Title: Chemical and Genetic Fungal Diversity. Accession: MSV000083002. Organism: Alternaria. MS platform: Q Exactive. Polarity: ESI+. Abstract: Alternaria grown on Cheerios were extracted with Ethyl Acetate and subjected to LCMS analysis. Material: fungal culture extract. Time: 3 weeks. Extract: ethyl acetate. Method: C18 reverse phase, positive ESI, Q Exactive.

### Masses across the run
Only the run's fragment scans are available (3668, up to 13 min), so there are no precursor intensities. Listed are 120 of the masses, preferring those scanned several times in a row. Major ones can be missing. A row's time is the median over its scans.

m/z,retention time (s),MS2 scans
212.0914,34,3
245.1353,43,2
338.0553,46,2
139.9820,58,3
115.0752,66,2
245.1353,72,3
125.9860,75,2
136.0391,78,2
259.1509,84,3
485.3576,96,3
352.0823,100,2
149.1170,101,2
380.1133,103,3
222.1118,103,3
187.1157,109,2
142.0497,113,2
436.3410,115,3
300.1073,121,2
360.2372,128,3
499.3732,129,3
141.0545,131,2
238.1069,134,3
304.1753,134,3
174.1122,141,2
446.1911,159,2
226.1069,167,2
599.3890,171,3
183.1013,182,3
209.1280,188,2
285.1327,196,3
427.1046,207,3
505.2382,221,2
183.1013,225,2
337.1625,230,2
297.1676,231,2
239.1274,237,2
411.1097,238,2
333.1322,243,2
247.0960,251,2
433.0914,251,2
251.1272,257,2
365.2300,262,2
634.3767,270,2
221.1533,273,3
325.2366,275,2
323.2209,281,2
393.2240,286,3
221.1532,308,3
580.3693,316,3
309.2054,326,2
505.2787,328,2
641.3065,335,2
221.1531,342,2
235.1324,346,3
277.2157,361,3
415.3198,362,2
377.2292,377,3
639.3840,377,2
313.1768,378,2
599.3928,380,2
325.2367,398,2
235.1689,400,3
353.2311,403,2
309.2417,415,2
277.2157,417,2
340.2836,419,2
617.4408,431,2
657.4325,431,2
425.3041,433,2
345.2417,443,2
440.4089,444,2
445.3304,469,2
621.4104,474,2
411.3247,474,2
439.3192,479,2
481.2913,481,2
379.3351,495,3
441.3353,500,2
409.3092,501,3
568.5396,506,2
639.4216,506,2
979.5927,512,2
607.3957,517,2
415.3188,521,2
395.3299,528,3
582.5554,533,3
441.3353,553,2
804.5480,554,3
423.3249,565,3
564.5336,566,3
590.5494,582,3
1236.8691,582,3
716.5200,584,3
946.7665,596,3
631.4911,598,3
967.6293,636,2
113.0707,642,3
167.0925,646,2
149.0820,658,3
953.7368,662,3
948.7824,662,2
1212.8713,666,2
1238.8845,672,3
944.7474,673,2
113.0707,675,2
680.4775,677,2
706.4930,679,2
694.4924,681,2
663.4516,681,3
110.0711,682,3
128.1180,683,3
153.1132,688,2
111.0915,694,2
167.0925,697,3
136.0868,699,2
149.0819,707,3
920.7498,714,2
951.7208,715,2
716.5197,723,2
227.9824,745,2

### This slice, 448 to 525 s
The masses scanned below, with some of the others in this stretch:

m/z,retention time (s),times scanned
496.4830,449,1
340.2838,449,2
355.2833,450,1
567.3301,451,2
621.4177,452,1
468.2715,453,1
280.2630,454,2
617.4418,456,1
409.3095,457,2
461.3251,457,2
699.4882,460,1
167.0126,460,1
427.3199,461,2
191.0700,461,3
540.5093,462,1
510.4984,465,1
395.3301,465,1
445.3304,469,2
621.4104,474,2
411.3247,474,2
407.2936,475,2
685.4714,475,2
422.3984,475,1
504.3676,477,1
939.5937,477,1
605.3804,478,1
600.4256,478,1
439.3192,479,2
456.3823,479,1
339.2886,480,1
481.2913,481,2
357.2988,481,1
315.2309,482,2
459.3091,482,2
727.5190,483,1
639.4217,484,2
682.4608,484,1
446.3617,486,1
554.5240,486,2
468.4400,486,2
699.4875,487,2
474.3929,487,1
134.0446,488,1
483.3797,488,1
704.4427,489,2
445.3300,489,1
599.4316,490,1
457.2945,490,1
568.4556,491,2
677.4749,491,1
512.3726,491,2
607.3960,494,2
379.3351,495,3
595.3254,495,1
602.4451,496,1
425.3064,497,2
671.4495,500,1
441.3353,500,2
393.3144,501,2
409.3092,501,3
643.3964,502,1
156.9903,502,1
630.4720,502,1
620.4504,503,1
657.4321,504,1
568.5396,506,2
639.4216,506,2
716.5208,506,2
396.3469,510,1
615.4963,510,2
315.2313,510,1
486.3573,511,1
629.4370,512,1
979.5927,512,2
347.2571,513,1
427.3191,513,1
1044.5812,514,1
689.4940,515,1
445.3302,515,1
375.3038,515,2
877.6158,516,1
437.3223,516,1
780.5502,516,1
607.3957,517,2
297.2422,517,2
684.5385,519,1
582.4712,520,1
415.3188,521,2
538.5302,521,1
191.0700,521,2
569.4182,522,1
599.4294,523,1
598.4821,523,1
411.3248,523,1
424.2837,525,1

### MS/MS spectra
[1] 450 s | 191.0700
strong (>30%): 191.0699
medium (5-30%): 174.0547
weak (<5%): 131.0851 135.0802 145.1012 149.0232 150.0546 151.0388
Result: Probably not a sample metabolite as such: calcium adduct ion, CaC5H15N2O3+. This scan alone may not settle the call.

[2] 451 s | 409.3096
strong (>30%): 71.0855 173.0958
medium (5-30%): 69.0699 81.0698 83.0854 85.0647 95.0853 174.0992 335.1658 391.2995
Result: The ion is C28H41O2+. This scan alone may not settle the call.

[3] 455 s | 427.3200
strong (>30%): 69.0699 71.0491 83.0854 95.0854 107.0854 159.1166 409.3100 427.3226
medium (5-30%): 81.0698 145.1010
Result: Losses from the precursor: H2O to 409.3100. Fragments with one fitting formula: 159.1166 C12H15+, 107.0854 C8H11+, 83.0854 C6H11+, 71.0491 C4H7O+, 69.0699 C5H9+.

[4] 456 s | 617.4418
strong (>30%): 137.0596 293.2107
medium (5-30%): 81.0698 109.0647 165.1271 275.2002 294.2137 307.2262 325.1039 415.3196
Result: C37H61O7+; most likely C37H60O7 as [M+H]+. No structure assigned.

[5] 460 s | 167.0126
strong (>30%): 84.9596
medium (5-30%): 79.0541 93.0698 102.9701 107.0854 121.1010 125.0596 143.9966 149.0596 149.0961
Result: Probably not a sample metabolite as such: calcium adduct ion, CaC5H7N2O2+.

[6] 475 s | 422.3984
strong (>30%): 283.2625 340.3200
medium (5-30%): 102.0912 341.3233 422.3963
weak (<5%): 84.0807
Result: The ion is C27H52NO2+.

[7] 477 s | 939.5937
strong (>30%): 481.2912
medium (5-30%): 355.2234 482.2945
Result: C56H84NaO10+; most likely C28H42O5 as [2M+Na]+. No structure assigned. Class: Prenol lipids. This ion alone may not settle the call.

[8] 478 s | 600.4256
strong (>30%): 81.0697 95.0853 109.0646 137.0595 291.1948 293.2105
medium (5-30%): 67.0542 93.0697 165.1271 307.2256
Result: Fragments with one fitting formula: 165.1271 C11H17O+, 137.0595 C8H9O2+, 109.0646 C7H9O+, 95.0853 C7H11+, 81.0697 C6H9+. Ranked ion formulas (unconfirmed): C36H58NO6+ 0.70. If right, neutral C36H54O6, [M+NH4]+.

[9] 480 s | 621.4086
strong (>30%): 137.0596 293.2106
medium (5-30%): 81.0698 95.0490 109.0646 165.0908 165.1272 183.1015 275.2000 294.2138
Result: Fragments with one fitting formula: 165.1272 C11H17O+, 165.0908 C10H13O2+, 137.0596 C8H9O2+, 109.0646 C7H9O+, 81.0698 C6H9+. Ranked ion formulas (unconfirmed): C34H57N2O8+ 0.24.

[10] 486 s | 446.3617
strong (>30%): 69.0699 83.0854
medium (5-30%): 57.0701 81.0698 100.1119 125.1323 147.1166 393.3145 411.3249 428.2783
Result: The ion is C28H48NO3+.

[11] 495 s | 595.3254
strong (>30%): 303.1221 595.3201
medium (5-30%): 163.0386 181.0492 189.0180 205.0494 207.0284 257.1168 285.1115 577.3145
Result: Losses from the precursor: H2O to 577.3145. Best ion formula, uncertain: C35H47O8+.

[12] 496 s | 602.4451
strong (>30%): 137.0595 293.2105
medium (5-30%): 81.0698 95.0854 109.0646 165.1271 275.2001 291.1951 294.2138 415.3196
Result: Fragments with one fitting formula: 165.1271 C11H17O+, 137.0595 C8H9O2+, 109.0646 C7H9O+, 95.0854 C7H11+, 81.0698 C6H9+.

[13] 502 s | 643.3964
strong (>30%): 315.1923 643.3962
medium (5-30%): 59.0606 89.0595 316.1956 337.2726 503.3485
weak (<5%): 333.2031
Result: Best ion formula, uncertain: C39H56NaO6+. This ion alone may not settle the call.

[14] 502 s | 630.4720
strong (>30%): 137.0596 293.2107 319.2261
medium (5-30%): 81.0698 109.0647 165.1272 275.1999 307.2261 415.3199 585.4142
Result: Losses from the precursor: C2H7N to 585.4142. Best ion formula, uncertain: C38H64NO6+. This ion alone may not settle the call.

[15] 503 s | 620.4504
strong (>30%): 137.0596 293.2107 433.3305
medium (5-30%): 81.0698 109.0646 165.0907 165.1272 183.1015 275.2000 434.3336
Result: C36H62NO7+; most likely C36H58O7 as [M+NH4]+. No structure assigned.

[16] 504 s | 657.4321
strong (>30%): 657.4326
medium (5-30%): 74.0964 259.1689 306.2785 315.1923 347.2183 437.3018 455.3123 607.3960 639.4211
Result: C37H62NaO8+; most likely C37H62O8 as [M+Na]+. No structure assigned.

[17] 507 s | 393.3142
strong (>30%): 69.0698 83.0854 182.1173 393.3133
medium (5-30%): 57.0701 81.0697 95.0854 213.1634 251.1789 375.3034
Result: The ion is C28H41O+. Class: Steroids and steroid derivatives.

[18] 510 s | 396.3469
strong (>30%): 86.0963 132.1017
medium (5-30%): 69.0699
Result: C24H46NO3+; most likely C24H45NO3 as [M+H]+. No structure assigned.

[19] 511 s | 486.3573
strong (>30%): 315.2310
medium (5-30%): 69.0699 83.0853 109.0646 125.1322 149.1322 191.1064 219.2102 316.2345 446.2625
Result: Best ion formula, uncertain: C30H48NO4+. This ion alone may not settle the call.

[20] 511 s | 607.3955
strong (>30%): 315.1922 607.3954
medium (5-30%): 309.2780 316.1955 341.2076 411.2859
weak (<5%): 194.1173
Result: The ion is C36H56NaO6+. This ion alone may not settle the call.

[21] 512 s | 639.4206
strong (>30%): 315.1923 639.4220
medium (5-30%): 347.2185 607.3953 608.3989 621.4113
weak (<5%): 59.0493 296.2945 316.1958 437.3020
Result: C37H60NaO7+; most likely C37H60O7 as [M+Na]+. No structure assigned.

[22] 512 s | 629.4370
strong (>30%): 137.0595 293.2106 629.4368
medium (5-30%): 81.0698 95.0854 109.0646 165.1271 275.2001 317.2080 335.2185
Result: C36H62NaO7+; most likely C36H62O7 as [M+Na]+. No structure assigned. This scan alone may not settle the call.

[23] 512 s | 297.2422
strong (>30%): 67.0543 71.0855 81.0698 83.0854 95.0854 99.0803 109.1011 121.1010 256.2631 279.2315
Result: Losses from the precursor: H2O to 279.2315. The ion is C18H33O3+.

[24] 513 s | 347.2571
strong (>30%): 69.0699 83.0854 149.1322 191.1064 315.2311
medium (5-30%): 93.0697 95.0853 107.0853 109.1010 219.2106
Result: Losses from the precursor: CH4O to 315.2311. C22H35O3+; most likely C22H34O3 as [M+H]+. No structure assigned.
Structure candidates for C22H34O3 [M+H]+, most likely first: 0.43 Volemolide, COC12CCC3(C)C(CCC3C(C)C=CC(C)C(C)C)C1=CC(=O)O2; 0.06 COC(=O)C1=CC(=O)CCC2(C)C1CCC2C(C)C=CC(C)C(C)C; 0.04 Demethylincisterol A5, CC(=CC(C)C1CCC2C3=CC(=O)OC3(O)CCC21C)C(C)C(C)C; 0.47 none of these

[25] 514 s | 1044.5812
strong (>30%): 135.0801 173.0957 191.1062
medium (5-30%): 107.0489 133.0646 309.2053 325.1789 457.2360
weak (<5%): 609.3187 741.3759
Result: C63H82NO12+; most likely C63H78O12 as [M+NH4]+. No structure assigned.

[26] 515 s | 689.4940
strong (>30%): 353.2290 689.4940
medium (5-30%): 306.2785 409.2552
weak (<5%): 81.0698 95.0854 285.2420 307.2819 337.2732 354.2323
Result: Best ion formula, uncertain: C39H70NaO8+. This ion alone may not settle the call.

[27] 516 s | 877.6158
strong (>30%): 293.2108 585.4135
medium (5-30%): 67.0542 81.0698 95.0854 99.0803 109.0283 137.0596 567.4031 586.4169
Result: Fragments with one fitting formula: 137.0596 C8H9O2+, 109.0283 C6H5O2+, 95.0854 C7H11+, 81.0698 C6H9+, 67.0542 C5H7+.

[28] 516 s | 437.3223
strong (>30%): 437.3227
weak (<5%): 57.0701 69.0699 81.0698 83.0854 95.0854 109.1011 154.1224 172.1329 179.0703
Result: Best ion formula, uncertain: C24H46NaO5+.

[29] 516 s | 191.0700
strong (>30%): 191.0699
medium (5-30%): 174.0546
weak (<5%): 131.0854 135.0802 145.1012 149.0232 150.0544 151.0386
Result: Probably not a sample metabolite as such: calcium adduct ion, CaC5H15N2O3+. This scan alone may not settle the call.

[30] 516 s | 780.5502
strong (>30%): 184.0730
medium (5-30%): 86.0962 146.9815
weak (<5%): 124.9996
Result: C44H79NO8P+; most likely C44H78NO8P as [M+H]+. No structure assigned.

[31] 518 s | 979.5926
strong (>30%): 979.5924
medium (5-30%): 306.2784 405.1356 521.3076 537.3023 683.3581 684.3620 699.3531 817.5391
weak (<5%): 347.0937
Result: Losses from the precursor: C6H10O5 to 817.5391.

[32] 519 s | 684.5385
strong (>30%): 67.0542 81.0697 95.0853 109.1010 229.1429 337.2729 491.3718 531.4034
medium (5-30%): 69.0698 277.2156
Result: Best ion formula, uncertain: C39H74NO8+. This scan alone may not settle the call.

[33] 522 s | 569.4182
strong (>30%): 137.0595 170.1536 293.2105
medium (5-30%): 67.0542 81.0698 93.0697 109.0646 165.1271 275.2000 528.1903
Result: Fragments with one fitting formula: 170.1536 C10H20NO+, 165.1271 C11H17O+, 137.0595 C8H9O2+, 109.0646 C7H9O+, 81.0698 C6H9+. Ranked ion formulas (unconfirmed): C28H61N2O7S+ 0.09.

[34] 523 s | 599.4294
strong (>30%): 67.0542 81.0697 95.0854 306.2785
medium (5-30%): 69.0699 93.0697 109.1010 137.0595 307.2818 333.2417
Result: The ion is C35H60NaO6+.

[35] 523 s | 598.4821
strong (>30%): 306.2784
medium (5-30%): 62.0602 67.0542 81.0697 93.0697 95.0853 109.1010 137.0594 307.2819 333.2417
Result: Precursor ion composition C38H64NO4+; no structure assigned.

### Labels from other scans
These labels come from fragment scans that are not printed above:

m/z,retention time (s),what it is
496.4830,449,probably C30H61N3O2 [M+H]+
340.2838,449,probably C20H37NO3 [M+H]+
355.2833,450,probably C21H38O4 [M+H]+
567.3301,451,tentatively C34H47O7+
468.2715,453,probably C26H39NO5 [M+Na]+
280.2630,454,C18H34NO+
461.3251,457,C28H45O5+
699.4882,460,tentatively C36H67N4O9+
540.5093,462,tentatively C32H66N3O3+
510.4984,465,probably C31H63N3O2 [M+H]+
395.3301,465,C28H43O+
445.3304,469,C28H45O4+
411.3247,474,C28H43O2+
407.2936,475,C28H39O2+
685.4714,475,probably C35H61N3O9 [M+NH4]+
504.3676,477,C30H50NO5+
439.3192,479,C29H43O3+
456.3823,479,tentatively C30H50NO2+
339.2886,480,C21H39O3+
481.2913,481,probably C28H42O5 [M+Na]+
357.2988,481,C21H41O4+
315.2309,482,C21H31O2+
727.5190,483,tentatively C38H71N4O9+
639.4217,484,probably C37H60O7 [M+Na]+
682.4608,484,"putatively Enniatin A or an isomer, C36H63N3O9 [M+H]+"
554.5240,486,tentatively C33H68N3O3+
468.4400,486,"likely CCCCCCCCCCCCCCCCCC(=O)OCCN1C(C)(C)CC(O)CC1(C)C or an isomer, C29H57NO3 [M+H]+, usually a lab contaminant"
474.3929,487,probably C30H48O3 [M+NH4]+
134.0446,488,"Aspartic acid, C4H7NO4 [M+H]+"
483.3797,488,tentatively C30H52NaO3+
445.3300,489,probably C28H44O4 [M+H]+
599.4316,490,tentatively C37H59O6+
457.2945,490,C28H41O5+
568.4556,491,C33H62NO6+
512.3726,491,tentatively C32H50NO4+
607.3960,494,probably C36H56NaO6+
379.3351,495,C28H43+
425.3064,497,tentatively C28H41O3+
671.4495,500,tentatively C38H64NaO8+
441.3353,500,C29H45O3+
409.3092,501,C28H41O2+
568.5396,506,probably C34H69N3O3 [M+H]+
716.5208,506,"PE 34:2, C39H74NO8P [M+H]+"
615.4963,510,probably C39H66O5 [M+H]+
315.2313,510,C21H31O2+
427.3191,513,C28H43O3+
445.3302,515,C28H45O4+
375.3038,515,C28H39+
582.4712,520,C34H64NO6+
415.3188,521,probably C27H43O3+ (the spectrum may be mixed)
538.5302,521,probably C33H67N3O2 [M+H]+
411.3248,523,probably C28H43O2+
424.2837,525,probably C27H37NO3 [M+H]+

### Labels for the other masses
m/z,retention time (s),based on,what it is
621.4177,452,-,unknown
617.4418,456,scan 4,probably C37H60O7 [M+H]+
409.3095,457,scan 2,probably C28H41O2+
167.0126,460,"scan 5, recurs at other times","probably a calcium adduct ion (perhaps background, or a peak's tail)"
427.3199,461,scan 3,unknown
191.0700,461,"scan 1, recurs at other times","probably a calcium adduct ion (perhaps background, or a peak's tail)"
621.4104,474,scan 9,unknown
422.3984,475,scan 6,C27H52NO2+
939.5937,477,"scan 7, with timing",probably [2M+Na]+ of the molecule that gives 481.2913 (C28H42O5)
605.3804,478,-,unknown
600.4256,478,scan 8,unknown
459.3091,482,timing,probably [M+H]+ of the molecule that gives 481.2913 (C28H42O5)
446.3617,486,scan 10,C28H48NO3+
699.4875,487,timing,probably [M+NH4]+ of the molecule that gives 682.4608 (putatively Enniatin A or an isomer)
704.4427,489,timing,probably [M+Na]+ of the molecule that gives 682.4608 (putatively Enniatin A or an isomer)
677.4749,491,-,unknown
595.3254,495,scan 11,tentatively C35H47O8+
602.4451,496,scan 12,unknown
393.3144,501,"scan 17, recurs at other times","C28H41O+ (perhaps background, or a peak's tail)"
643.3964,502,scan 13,tentatively C39H56NaO6+
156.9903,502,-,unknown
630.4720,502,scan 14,tentatively C38H64NO6+
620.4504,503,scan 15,probably C36H58O7 [M+NH4]+
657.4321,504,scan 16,probably C37H62O8 [M+Na]+
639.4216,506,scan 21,probably C37H60O7 [M+Na]+
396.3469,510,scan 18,probably C24H45NO3 [M+H]+
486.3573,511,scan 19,tentatively C30H48NO4+
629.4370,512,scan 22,probably C36H62O7 [M+Na]+
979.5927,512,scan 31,unknown
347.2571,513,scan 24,probably C22H34O3 [M+H]+
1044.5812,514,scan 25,probably C63H78O12 [M+NH4]+
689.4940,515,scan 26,tentatively C39H70NaO8+
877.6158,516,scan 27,unknown
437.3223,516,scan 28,tentatively C24H46NaO5+
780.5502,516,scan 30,probably C44H78NO8P [M+H]+
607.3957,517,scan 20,probably C36H56NaO6+
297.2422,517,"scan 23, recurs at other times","C18H33O3+ (perhaps background, or a peak's tail)"
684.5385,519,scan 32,tentatively C39H74NO8+
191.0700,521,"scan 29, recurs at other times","probably a calcium adduct ion (perhaps background, or a peak's tail)"
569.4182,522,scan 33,unknown
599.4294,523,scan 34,C35H60NaO6+
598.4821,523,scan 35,C38H64NO4+

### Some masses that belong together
- At 481 s, 3 masses probably come from one molecule, C28H42O5: 481.2913 [M+Na]+, 459.3091 [M+H]+ and 939.5937 [2M+Na]+.
- At 484 s, 3 masses probably come from one molecule, putatively Enniatin A or an isomer (C36H63N3O9): 682.4608 [M+H]+, 704.4427 [M+Na]+ and 699.4875 [M+NH4]+.